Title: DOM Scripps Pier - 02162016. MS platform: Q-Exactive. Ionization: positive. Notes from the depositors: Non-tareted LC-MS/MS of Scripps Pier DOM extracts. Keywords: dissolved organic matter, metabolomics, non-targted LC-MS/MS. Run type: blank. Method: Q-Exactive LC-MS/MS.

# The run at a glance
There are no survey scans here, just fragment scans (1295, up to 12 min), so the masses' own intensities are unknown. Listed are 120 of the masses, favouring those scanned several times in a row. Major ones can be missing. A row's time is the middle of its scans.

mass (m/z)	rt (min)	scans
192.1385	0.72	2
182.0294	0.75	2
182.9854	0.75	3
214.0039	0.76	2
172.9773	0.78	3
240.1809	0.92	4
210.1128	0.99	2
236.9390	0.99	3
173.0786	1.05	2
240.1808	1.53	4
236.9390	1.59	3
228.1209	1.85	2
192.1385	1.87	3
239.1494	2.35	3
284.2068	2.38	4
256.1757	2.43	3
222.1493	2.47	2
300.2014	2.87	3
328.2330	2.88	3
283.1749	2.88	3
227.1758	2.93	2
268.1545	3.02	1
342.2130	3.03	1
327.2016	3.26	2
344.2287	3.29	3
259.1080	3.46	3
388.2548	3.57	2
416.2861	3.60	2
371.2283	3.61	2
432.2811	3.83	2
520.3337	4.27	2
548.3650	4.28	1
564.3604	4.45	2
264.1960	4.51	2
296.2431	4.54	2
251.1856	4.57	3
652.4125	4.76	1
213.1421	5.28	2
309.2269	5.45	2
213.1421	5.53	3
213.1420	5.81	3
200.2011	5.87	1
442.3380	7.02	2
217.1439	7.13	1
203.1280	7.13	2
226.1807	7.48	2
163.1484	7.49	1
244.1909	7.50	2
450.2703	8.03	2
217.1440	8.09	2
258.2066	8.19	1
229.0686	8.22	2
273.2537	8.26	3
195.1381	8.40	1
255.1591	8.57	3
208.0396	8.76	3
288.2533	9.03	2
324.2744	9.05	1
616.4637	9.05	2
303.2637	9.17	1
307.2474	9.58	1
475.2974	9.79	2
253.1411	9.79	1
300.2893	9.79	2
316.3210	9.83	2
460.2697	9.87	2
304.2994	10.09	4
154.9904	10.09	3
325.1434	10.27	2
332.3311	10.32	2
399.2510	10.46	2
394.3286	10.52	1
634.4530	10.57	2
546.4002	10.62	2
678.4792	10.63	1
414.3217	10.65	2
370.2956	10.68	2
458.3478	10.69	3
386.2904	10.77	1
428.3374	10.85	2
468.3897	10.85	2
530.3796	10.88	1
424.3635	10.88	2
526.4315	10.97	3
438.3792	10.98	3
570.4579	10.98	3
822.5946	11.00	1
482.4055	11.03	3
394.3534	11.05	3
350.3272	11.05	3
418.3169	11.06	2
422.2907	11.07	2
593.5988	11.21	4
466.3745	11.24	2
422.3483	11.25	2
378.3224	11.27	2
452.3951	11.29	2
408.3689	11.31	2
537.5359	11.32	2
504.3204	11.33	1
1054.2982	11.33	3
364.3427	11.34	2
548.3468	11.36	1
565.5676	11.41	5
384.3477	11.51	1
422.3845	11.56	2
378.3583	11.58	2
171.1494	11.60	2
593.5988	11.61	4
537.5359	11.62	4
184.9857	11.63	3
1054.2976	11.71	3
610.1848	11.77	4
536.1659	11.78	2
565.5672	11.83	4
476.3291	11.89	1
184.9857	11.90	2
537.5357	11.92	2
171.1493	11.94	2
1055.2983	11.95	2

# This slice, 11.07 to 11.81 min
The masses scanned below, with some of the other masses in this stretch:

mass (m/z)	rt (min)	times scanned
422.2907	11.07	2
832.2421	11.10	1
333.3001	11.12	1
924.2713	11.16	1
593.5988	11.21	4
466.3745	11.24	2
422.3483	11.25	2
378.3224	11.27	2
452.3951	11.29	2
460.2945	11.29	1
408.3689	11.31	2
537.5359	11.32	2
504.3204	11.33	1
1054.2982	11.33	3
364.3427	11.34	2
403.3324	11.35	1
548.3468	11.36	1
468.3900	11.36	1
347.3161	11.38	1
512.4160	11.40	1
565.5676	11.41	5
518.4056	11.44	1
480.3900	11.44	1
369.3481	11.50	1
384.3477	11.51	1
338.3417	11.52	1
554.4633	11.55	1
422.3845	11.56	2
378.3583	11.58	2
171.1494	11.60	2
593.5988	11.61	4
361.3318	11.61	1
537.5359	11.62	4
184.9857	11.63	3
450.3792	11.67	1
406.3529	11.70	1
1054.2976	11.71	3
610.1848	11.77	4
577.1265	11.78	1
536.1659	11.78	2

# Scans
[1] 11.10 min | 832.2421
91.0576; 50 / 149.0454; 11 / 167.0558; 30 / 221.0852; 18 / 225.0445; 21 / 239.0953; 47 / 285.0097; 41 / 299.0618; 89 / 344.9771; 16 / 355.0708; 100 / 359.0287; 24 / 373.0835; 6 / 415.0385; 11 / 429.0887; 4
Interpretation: Likely siloxane background ion. (p = 0.95)

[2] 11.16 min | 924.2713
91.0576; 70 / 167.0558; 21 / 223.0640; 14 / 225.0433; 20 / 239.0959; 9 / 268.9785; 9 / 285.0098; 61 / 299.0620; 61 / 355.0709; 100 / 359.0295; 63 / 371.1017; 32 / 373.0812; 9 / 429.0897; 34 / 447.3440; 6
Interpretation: Likely siloxane background ion. (p = 0.95)

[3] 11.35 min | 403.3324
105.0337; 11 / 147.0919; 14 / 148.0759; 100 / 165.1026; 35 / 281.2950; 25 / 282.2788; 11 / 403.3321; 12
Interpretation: Likely formula C25H42N2O2 ([M+H]+, ion C25H43N2O2+). (p = 0.99).
Peak formulas, by exact mass: 403.3321 C25H43N2O2+ precursor; 282.2788 C18H36NO+; 281.2950 C18H37N2+; 165.1026 C9H13N2O+; 148.0759 C9H10NO+; 147.0919 C9H11N2+; 105.0337 C7H5O+

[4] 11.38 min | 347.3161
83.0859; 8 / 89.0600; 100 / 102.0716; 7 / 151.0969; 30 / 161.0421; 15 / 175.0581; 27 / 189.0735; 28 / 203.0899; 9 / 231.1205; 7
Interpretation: Likely formula C20H42O4 ([M+H]+, ion C20H43O4+). (p = 0.97). Class: Organooxygen compounds.
Peak formulas, by exact mass: 151.0969 C6H15O4+; 83.0859 C6H11+
Chance of each structure for C20H42O4 [M+H]+: 2-[2-(2-tetradecoxyethoxy)ethoxy]ethanol, CCCCCCCCCCCCCCOCCOCCOCCO, p=47%; none of these, p=53%

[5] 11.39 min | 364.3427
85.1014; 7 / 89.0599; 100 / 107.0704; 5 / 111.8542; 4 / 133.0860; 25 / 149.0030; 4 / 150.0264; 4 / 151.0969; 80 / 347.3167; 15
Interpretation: Comes out with scan 4, and the two masses fit one molecule, C20H42O4, as [M+H]+ there and [M+NH4]+ here. Tentatively 2-[2-(2-tetradecoxyethoxy)ethoxy]ethanol, CCCCCCCCCCCCCCOCCOCCOCCO or a related isomer (C20H42O4, [M+NH4]+). (p = 0.61). Class: Organooxygen compounds.
Peak formulas, by exact mass: 347.3167 C20H43O4+ (NH3 lost); 151.0969 C6H15O4+; 107.0704 C4H11O3+; 85.1014 C6H13+

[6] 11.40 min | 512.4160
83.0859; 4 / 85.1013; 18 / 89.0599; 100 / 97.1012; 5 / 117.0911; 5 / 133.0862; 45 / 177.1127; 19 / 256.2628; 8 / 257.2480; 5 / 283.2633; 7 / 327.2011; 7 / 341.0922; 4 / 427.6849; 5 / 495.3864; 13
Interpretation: Ion formula C26H58NO8+; adduct and structure open. (p = 0.99). Class: Organooxygen compounds.
Peak formulas, by exact mass: 327.2011 C14H31O8+; 257.2480 C16H33O2+; 256.2628 C16H34NO+; 177.1127 C8H17O4+; 133.0862 C6H13O3+; 117.0911 C6H13O2+; 97.1012 C7H13+; 89.0599 C4H9O2+; 85.1013 C6H13+; 83.0859 C6H11+

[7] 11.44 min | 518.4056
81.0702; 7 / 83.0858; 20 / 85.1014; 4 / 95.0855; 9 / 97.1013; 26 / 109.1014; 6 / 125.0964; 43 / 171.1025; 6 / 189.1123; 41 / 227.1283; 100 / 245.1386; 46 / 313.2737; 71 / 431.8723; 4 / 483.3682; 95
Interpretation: Ion formula C28H56NO7+; adduct and structure open. (p = 0.99). Class: Glycerolipids.
Peak formulas, by exact mass: 483.3682 C28H51O6+ (H2O + NH3 lost); 313.2737 C19H37O3+; 245.1386 C12H21O5+; 227.1283 C12H19O4+; 189.1123 C9H17O4+; 171.1025 C9H15O3+; 125.0964 C8H13O+; 109.1014 C8H13+; 97.1013 C7H13+; 95.0855 C7H11+; 83.0858 C6H11+; 81.0702 C6H9+

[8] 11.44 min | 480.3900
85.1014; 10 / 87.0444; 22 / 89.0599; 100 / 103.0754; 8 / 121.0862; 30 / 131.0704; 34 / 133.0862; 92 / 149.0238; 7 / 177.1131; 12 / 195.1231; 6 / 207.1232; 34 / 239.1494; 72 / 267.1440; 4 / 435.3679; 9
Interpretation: Likely formula C25H50O7 ([M+NH4]+, ion C25H54NO7+). (p = 0.92).
Peak formulas, by exact mass: 435.3679 C24H51O6+ (CH3NO lost); 239.1494 C10H23O6+; 207.1232 C9H19O5+; 195.1231 C8H19O5+; 131.0704 C6H11O3+; 121.0862 C5H13O3+; 103.0754 C5H11O2+; 87.0444 C4H7O2+; 85.1014 C6H13+

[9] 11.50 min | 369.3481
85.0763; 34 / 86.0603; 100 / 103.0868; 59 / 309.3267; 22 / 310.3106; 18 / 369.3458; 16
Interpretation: Likely formula C22H44N2O2 ([M+H]+, ion C22H45N2O2+). (p = 0.98).
Peak formulas, by exact mass: 369.3458 C22H45N2O2+ precursor; 310.3106 C20H40NO+ (C2H5NO lost); 309.3267 C20H41N2+ (C2H4O2 lost); 103.0868 C4H11N2O+; 86.0603 C4H8NO+; 85.0763 C4H9N2+
Chance of each structure for C22H44N2O2 [M+H]+: CCCCCCCCCCCCCCCCCC(=O)NCCNC(C)=O (in silico), p=17%; none of these, p=83%

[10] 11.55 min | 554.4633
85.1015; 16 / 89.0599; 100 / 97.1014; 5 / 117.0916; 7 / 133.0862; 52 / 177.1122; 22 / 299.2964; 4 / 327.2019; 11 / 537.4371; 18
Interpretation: Likely formula C29H60O8 ([M+NH4]+, ion C29H64NO8+). (p = 0.98). Class: Organooxygen compounds.
Peak formulas, by exact mass: 537.4371 C29H61O8+ (NH3 lost); 327.2019 C14H31O8+; 117.0916 C6H13O2+; 97.1014 C7H13+; 85.1015 C6H13+
Chance of each structure for C29H60O8 [M+NH4]+: CCCCCCCCCCCCCCCOCCOCCOCCOCCOCCOCCOCCO, p=48%; none of these, p=52%

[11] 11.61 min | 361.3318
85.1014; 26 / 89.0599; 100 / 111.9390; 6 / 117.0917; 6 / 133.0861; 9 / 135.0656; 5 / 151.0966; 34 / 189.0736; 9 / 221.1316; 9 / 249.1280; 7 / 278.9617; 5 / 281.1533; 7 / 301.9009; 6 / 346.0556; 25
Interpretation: Likely formula C21H44O4 ([M+H]+, ion C21H45O4+). (p = 0.97). Class: Organooxygen compounds.
Peak formulas, by exact mass: 151.0966 C6H15O4+; 135.0656 C5H11O4+; 117.0917 C6H13O2+; 85.1014 C6H13+
Chance of each structure for C21H44O4 [M+H]+: 2-[2-(2-pentadecoxyethoxy)ethoxy]ethanol, CCCCCCCCCCCCCCCOCCOCCOCCO, p=46%; none of these, p=54%

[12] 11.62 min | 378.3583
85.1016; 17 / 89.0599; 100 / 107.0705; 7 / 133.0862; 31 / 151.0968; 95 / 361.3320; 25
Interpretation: Appears at about the same time as scan 11, and the two masses fit one molecule, C21H44O4, as [M+H]+ there and [M+NH4]+ here. Tentatively 2-[2-(2-pentadecoxyethoxy)ethoxy]ethanol, CCCCCCCCCCCCCCCOCCOCCOCCO or a related isomer (C21H44O4, [M+NH4]+). (p = 0.66).
Peak formulas, by exact mass: 361.3320 C21H45O4+ (NH3 lost); 151.0968 C6H15O4+; 107.0705 C4H11O3+; 85.1016 C6H13+

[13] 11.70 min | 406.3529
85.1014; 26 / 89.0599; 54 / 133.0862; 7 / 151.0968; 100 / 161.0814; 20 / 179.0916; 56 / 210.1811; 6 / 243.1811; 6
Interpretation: Best ion formula, uncertain: C22H48NO5+. (p = 0.80).
Peak formulas, by exact mass: 179.0916 C7H15O5+; 161.0814 C7H13O4+; 151.0968 C6H15O4+; 85.1014 C6H13+

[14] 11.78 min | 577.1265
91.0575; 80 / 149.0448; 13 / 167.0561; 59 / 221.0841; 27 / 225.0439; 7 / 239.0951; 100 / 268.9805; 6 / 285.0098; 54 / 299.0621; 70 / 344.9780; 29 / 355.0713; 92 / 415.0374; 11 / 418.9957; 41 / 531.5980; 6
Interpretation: Likely siloxane background ion. (p = 0.95)

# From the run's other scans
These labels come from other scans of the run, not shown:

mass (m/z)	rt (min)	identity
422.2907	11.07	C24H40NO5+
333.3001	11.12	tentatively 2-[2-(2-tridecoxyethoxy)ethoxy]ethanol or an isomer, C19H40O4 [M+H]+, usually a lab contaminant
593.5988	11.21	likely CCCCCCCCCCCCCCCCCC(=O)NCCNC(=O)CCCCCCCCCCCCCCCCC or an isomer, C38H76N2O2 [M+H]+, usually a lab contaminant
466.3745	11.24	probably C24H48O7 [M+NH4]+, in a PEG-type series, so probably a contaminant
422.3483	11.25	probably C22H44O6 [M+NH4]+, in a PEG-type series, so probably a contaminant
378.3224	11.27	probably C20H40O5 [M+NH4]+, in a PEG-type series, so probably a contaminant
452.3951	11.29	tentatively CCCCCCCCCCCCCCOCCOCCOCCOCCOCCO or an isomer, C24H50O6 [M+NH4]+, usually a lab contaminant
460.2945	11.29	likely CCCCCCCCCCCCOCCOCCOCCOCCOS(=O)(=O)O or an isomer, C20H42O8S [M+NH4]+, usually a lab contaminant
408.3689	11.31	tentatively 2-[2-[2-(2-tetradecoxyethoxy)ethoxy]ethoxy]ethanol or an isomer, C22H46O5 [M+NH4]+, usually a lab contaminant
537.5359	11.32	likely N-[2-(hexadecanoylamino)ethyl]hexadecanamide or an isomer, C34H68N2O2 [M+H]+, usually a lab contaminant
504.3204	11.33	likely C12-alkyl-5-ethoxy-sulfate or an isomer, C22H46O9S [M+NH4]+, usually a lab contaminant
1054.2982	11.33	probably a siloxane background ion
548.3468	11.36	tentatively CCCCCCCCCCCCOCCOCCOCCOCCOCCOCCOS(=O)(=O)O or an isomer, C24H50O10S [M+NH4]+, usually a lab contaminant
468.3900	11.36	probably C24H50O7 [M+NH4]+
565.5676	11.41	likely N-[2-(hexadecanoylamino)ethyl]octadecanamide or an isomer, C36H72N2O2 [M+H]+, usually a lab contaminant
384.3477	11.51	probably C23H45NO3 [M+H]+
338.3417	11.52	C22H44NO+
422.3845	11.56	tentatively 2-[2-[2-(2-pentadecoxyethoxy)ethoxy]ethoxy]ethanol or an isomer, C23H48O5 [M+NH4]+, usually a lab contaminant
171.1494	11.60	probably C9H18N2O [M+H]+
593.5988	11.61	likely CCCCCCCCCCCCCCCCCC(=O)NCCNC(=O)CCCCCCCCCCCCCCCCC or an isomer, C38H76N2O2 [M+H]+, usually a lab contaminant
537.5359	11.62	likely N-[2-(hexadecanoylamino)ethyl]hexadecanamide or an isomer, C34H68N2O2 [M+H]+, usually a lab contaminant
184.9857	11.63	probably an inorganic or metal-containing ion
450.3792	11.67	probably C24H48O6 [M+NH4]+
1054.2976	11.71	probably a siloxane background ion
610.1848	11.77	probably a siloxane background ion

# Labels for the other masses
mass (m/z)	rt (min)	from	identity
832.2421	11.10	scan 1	probably a siloxane background ion
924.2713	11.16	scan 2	probably a siloxane background ion
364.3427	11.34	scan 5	tentatively 2-[2-(2-tetradecoxyethoxy)ethoxy]ethanol or an isomer, C20H42O4 [M+NH4]+, usually a lab contaminant
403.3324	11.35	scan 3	probably C25H42N2O2 [M+H]+
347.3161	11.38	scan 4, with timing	probably [M+H]+ of the molecule that gives 364.3427 (tentatively 2-[2-(2-tetradecoxyethoxy)ethoxy]ethanol or an isomer), usually a lab contaminant
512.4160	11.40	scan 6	C26H58NO8+
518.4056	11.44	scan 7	C28H56NO7+
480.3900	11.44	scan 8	probably C25H50O7 [M+NH4]+, in a PEG-type series, so probably a contaminant
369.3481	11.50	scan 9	probably C22H44N2O2 [M+H]+
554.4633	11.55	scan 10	probably C29H60O8 [M+NH4]+, in a PEG-type series, so probably a contaminant
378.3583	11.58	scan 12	tentatively 2-[2-(2-pentadecoxyethoxy)ethoxy]ethanol or an isomer, C21H44O4 [M+NH4]+, usually a lab contaminant
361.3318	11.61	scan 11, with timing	probably [M+H]+ of the molecule that gives 378.3583 (tentatively 2-[2-(2-pentadecoxyethoxy)ethoxy]ethanol or an isomer), usually a lab contaminant
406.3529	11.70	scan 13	tentatively C22H48NO5+
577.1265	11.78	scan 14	probably a siloxane background ion
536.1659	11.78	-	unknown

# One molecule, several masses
- At 11.34 min, 2 masses probably come from one molecule, tentatively 2-[2-(2-tetradecoxyethoxy)ethoxy]ethanol or an isomer (C20H42O4), usually a lab contaminant: 364.3427 [M+NH4]+ and 347.3161 [M+H]+.
- At 11.58 min, 2 masses probably come from one molecule, tentatively 2-[2-(2-pentadecoxyethoxy)ethoxy]ethanol or an isomer (C21H44O4), usually a lab contaminant: 378.3583 [M+NH4]+ and 361.3318 [M+H]+.